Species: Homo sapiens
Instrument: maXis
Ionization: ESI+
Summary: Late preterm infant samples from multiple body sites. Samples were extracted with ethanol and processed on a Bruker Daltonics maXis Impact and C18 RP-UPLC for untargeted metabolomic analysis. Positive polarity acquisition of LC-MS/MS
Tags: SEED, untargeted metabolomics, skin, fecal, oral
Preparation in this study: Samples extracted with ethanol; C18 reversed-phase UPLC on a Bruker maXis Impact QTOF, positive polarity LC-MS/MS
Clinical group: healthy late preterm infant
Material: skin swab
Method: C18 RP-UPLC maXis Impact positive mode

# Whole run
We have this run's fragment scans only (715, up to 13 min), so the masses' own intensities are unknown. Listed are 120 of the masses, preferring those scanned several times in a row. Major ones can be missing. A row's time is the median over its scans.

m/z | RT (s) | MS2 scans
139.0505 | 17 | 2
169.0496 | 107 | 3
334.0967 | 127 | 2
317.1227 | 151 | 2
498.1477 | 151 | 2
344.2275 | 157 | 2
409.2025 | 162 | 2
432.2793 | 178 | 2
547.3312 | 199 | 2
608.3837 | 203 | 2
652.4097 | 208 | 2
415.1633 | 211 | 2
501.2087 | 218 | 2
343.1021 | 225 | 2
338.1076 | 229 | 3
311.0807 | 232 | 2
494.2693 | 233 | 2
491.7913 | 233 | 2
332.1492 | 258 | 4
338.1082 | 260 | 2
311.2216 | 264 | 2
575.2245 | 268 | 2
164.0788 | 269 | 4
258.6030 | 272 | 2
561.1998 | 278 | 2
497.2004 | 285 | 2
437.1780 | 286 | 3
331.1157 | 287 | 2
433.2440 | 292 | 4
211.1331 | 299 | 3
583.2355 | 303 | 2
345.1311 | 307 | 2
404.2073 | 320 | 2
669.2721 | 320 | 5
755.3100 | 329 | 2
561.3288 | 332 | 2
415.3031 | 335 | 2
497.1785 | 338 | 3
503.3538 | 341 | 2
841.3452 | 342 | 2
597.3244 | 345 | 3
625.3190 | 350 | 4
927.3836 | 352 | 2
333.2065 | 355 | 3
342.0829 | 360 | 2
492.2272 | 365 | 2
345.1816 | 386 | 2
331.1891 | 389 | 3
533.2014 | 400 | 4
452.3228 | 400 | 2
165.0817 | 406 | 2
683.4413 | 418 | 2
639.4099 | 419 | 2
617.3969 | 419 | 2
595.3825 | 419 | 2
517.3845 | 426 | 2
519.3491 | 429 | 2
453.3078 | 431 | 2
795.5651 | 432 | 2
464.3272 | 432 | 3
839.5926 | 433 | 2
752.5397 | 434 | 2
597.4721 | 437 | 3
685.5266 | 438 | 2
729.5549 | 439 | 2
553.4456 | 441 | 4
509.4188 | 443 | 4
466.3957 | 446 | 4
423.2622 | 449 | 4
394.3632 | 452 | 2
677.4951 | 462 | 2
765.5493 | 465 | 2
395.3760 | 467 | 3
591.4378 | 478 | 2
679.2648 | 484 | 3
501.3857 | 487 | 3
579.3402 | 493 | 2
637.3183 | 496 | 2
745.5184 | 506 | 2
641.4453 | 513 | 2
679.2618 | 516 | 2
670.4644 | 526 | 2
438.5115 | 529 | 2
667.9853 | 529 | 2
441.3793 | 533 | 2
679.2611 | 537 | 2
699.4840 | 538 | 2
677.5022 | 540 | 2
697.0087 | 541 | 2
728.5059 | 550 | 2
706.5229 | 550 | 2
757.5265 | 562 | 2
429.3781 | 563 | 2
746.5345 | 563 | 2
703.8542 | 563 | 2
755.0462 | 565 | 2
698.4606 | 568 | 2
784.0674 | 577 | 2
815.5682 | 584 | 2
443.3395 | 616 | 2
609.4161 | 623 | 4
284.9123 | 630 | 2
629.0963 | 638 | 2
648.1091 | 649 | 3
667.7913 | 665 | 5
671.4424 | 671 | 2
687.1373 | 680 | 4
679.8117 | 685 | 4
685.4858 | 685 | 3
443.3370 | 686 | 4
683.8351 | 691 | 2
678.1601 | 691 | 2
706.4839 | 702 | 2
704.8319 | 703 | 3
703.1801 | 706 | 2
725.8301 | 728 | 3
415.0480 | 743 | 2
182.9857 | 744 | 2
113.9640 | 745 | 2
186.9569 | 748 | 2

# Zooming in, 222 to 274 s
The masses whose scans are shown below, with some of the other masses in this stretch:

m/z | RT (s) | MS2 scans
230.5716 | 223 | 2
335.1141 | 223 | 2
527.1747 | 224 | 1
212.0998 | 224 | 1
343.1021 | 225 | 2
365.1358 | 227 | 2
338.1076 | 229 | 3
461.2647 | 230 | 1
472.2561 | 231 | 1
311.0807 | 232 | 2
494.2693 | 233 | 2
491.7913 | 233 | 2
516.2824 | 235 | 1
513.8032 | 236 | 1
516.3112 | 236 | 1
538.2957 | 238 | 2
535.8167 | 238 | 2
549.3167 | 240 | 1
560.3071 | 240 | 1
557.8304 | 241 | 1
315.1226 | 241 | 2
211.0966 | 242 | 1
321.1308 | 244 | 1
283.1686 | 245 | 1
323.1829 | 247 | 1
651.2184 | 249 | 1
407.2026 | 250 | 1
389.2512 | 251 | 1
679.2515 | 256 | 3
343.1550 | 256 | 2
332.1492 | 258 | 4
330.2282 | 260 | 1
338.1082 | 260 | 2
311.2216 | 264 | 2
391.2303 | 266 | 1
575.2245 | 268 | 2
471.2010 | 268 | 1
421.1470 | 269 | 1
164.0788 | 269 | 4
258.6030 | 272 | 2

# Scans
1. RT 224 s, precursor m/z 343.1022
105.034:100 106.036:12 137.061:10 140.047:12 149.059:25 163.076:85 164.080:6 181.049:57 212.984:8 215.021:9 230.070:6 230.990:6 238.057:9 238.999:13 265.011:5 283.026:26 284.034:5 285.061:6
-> [M+H-H2O]+ of C15H20O10; a weak lead is COc1cc(C(=O)OCC2OC(O)C(O)C(O)C2O)cc(OC)c1O or something close to it. This scan alone may not settle the call. (p = 0.50).
Annotated peaks: 105.034 C7H5O+; 137.061 C8H9O2+; 149.059 C9H9O2+ (C6H10O7 lost); 163.076 C10H11O2+ (C5H8O7 lost); 181.049 C9H9O4+ (C6H10O5 lost); 215.021 C8H7O7+ (C7H12O2 lost); 285.061 C12H13O8+ (C3H6O lost)

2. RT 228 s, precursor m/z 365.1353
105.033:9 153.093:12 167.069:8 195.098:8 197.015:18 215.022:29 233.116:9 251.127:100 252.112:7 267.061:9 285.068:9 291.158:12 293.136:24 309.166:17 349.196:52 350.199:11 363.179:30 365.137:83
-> Tentative composition C20H22NaO5+. This scan alone may not settle the call.

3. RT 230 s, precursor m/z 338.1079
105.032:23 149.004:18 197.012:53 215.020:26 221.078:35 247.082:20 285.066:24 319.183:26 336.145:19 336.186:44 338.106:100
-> Tentative composition C18H18NaO5+. What was isolated is the M+1 isotope of that ion.

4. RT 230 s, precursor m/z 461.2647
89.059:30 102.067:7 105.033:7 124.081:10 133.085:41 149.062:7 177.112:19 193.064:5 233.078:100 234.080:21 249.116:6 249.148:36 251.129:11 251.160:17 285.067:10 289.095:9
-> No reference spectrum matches. Candidate ion formulas, none certain: C25H37N2O6+ 0.16. Small ions: 89.059 C4H9O2+. Commonly read as 89.059 (polyethylene glycol unit), though other structures fit.

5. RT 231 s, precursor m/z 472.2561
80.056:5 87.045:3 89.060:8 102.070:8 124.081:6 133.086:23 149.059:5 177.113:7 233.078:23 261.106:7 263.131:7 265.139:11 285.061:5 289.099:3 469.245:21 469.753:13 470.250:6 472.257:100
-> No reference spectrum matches. No formula scored well. Small ions: 89.060 C4H9O2+, 87.045 C4H7O2+. Commonly read as 89.060 (polyethylene glycol unit), though other structures fit.

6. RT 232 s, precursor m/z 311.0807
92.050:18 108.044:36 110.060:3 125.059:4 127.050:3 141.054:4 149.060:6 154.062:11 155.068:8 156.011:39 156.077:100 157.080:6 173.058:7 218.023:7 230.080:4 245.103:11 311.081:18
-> [M+H]+ of C12H14N4O4S, probably Sulfadimethoxine, COc1cc(NS(=O)(=O)c2ccc(N)cc2)nc(OC)n1. (p = 0.79). Likely class: Benzene and substituted derivatives.
Annotated peaks: 92.050 C6H6N+ (piece *c1ccc(N)cc1); 108.044 C6H6NO+; 149.060 C9H9O2+ (C3H6N4O2S lost); 154.062 C6H8N3O2+ (piece *Nc1cc(OC)nc(OC)n1); 156.011 C6H6NO2S+ (piece *S(=O)(=O)c1ccc(N)cc1); 156.077 C6H10N3O2+ (piece *Nc1cc(OC)nc(OC)n1); 218.023 C6H8N3O4S+ (piece *S(=O)(=O)Nc1cc(OC)nc(OC)n1); 245.103 C12H13N4O2+ (H2O2S lost); 311.081 C12H15N4O4S+ (precursor)
Chance of each structure for C12H14N4O4S [M+H]+: Sulfadimethoxine, COc1cc(NS(=O)(=O)c2ccc(N)cc2)nc(OC)n1, p=0.79; sulphamoprine, COc1cc(OC)nc(NS(=O)(=O)c2ccc(N)cc2)n1, p=0.09; Sulfadoxine, COc1ncnc(NS(=O)(=O)c2ccc(N)cc2)c1OC, p=0.05; other, p=0.07

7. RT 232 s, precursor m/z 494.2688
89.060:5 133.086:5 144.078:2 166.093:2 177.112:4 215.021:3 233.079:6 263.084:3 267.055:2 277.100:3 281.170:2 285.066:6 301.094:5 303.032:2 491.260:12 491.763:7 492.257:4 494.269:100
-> Tentative composition C24H41NNaO8+. Another ion of the same compound would help confirm this.

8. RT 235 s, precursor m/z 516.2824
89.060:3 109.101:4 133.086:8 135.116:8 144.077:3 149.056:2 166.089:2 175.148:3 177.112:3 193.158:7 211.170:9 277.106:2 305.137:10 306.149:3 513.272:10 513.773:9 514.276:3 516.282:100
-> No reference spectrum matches. No formula scored well. Small ions: 89.060 C4H9O2+. Commonly read as 89.060 (polyethylene glycol unit), though other structures fit.

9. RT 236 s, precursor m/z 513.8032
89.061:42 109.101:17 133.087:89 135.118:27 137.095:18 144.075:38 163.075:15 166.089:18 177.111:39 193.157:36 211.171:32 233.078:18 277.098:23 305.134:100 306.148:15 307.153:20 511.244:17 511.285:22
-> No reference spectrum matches. No formula scored well. Small ions: 144.075 C5H10N3O2+, 135.118 C10H15+, 89.061 C4H9O2+. Commonly read as 89.061 (polyethylene glycol unit), though other structures fit.

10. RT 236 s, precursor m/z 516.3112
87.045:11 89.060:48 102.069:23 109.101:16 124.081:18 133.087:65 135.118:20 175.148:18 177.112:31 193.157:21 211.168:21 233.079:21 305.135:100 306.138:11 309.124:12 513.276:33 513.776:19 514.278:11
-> Tentative composition C26H46NO9+. This scan alone may not settle the call. (p = 0.69).
Annotated peaks: 87.045 C4H7O2+; 89.060 C4H9O2+; 109.101 C8H13+; 133.087 C6H13O3+; 135.118 C10H15+; 175.148 C13H19+; 177.112 C8H17O4+; 193.157 C13H21O+; 211.168 C13H23O2+; 233.079 C13H13O4+

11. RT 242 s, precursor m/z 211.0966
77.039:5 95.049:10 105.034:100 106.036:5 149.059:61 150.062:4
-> [M+H]+ of C11H14O4, probably 2-(2-Hydroxyethoxy)ethyl benzoate, O=C(OCCOCCO)c1ccccc1. (p = 0.75). Likely class: Benzene and substituted derivatives.
Annotated peaks: 77.039 C6H5+ phenyl; 95.049 C6H7O+ (C5H8O3 lost); 105.034 C7H5O+ benzoyl; 149.059 C9H9O2+ (piece *CCOC(=O)c1ccccc1)
Chance of each structure for C11H14O4 [M+H]+: 2-(2-Hydroxyethoxy)ethyl benzoate, O=C(OCCOCCO)c1ccccc1, p=0.75; other, p=0.25

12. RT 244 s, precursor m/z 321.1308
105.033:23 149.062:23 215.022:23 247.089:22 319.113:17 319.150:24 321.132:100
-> Ion C15H22NaO6+, likely [M+Na]+ of C15H22O6; structure open.

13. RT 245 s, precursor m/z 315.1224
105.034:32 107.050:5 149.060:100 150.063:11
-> [M+H]+ of C18H18O5; best candidate, uncertain: Diethylene glycol dibenzoate, O=C(OCCOCCOC(=O)c1ccccc1)c1ccccc1. (p = 0.56).
Annotated peaks: 105.034 C7H5O+; 107.050 C7H7O+; 149.060 C9H9O2+ (C9H10O3 lost)
Chance of each structure for C18H18O5 [M+H]+: Diethylene glycol dibenzoate, O=C(OCCOCCOC(=O)c1ccccc1)c1ccccc1, p=0.56; other, p=0.44

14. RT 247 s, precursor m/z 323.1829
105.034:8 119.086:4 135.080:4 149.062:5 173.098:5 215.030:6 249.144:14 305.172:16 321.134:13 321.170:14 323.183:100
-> Ion C16H28NaO5+, likely [M+Na]+ of C16H28O5; structure open. This scan alone may not settle the call. (p = 0.90).
Annotated peaks: 105.034 C7H5O+; 119.086 C9H11+; 135.080 C9H11O+; 173.098 C12H13O+; 249.144 C13H22NaO3+ (C3H6O2 lost); 305.172 C16H26NaO4+ (H2O lost); 323.183 C16H28NaO5+ (precursor)

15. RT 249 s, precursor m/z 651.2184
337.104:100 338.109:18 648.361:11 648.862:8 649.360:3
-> Tentative composition C36H36NaO10+. (p = 0.87)

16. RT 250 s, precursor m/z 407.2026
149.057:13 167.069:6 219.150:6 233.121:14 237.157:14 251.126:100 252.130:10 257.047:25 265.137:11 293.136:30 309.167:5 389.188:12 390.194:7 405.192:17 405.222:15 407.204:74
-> Tentative composition C22H31O7+. This scan alone may not settle the call.

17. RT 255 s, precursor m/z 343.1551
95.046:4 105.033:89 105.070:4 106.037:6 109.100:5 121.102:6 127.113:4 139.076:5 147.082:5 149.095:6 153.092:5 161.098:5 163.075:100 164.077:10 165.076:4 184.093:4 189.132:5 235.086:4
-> [M+H]+ of C20H22O5; best candidate, uncertain: Di(propylene glycol) dibenzoate, CC(COCC(C)OC(=O)c1ccccc1)OC(=O)c1ccccc1. (p = 0.59). Likely class: Benzene and substituted derivatives.
Annotated peaks: 105.033 C7H5O+; 105.070 C8H9+; 109.100 C8H13+; 121.102 C9H13+; 127.113 C8H15O+; 139.076 C8H11O2+; 147.082 C10H11O+ (C10H12O4 lost); 149.095 C10H13O+ (C10H10O4 lost); 153.092 C9H13O2+ (C11H10O3 lost); 161.098 C11H13O+ (C9H10O4 lost); 163.075 C10H11O2+ (C10H12O3 lost); 165.076 C6H13O5+ (C14H10 lost)
Chance of each structure for C20H22O5 [M+H]+: Di(propylene glycol) dibenzoate, CC(COCC(C)OC(=O)c1ccccc1)OC(=O)c1ccccc1, p=0.59; 2-(2-benzoyloxypropoxy)propyl benzoate, CC(COC(=O)c1ccccc1)OCC(C)OC(=O)c1ccccc1, p=0.11; 3-(3-benzoyloxypropoxy)propyl benzoate, O=C(OCCCOCCCOC(=O)c1ccccc1)c1ccccc1, p=0.10; 2-(1-benzoyloxypropan-2-yloxy)propyl benzoate, CC(COC(=O)c1ccccc1)OC(C)COC(=O)c1ccccc1, p=0.09; other, p=0.11

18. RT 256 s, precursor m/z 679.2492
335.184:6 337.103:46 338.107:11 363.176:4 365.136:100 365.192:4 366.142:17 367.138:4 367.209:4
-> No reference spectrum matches. Candidate ion formulas, none certain: C29H43O18+ 0.17.

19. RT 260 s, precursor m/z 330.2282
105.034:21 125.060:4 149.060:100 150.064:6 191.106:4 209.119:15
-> Ion C17H32NO5+, likely [M+NH4]+ of C17H28O5; structure open. This scan alone may not settle the call. (p = 0.76).
Annotated peaks: 105.034 C7H5O+; 125.060 C7H9O2+; 149.060 C9H9O2+

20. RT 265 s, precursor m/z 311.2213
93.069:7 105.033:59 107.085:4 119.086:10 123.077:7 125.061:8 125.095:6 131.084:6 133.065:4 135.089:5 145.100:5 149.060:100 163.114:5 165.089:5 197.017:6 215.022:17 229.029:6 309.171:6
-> Composition C18H31O4+; not identified further. This scan alone may not settle the call. (p = 0.92).
Annotated peaks: 93.069 C7H9+; 105.033 C7H5O+; 107.085 C8H11+; 119.086 C9H11+ (C9H20O4 lost); 125.061 C7H9O2+ (C11H22O2 lost); 125.095 C8H13O+ (C10H18O3 lost); 133.065 C9H9O+; 145.100 C11H13+; 149.060 C9H9O2+; 163.114 C11H15O+ (C7H16O3 lost); 165.089 C10H13O2+ (C8H18O2 lost)

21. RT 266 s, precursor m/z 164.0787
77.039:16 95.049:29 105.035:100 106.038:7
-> Composition C10H11O2+; not identified further. What was isolated is the M+1 isotope of that ion. (p = 0.97)

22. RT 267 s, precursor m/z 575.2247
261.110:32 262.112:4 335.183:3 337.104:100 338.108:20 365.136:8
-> Tentative composition C31H36NaO9+. (p = 0.60)

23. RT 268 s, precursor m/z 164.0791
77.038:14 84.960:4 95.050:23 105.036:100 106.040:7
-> Composition C10H11O2+; not identified further. What was isolated is the M+1 isotope of that ion.

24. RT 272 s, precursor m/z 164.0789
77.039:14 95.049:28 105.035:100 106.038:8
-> Composition C10H11O2+; not identified further. What was isolated is the M+1 isotope of that ion. (p = 0.97)

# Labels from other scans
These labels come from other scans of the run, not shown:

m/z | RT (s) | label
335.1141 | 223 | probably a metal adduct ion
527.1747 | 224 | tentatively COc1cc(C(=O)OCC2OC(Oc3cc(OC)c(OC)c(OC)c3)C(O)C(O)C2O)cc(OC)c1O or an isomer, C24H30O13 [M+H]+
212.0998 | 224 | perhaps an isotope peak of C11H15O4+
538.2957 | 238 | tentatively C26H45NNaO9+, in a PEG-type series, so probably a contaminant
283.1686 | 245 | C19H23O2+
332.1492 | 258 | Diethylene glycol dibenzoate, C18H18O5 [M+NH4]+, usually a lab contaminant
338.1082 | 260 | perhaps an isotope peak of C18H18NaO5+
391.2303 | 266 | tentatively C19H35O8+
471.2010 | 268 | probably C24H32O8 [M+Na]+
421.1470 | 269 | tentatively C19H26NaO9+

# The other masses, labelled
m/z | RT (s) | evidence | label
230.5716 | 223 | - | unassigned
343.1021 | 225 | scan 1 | tentatively COc1cc(C(=O)OCC2OC(O)C(O)C(O)C2O)cc(OC)c1O or an isomer, C15H20O10 [M+H-H2O]+
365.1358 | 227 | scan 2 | tentatively C20H22NaO5+
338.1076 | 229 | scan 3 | perhaps an isotope peak of C18H18NaO5+
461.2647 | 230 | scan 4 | unassigned
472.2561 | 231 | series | likely an ethoxylated polymer, one of a series with steps of C2H4O
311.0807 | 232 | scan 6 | likely Sulfadimethoxine, C12H14N4O4S [M+H]+, often an added standard
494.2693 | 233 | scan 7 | tentatively C24H41NNaO8+, in a PEG-type series, so probably a contaminant
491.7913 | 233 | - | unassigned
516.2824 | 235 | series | likely an ethoxylated polymer, one of a series with steps of C2H4O
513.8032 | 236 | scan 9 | unassigned
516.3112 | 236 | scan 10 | tentatively C26H46NO9+
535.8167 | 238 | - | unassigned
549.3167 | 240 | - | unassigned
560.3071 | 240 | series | likely an ethoxylated polymer, one of a series with steps of C2H4O
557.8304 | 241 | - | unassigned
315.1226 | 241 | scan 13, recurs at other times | tentatively Diethylene glycol dibenzoate, C18H18O5 [M+H]+, usually a lab contaminant (perhaps background, or a peak's tail)
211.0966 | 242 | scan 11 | likely 2-(2-Hydroxyethoxy)ethyl benzoate, C11H14O4 [M+H]+, usually a lab contaminant
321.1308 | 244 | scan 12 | probably C15H22O6 [M+Na]+
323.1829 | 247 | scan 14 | probably C16H28O5 [M+Na]+
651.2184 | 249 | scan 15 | tentatively C36H36NaO10+
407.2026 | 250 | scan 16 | tentatively C22H31O7+
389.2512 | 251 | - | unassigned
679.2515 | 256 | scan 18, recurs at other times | unassigned (perhaps background, or a peak's tail)
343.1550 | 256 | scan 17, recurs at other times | tentatively Di(propylene glycol) dibenzoate, C20H22O5 [M+H]+, usually a lab contaminant (perhaps background, or a peak's tail)
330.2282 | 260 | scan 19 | probably C17H28O5 [M+NH4]+
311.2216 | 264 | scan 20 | probably C18H31O4+
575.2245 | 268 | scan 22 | tentatively C31H36NaO9+
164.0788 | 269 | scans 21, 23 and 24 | perhaps an isotope peak of C10H11O2+
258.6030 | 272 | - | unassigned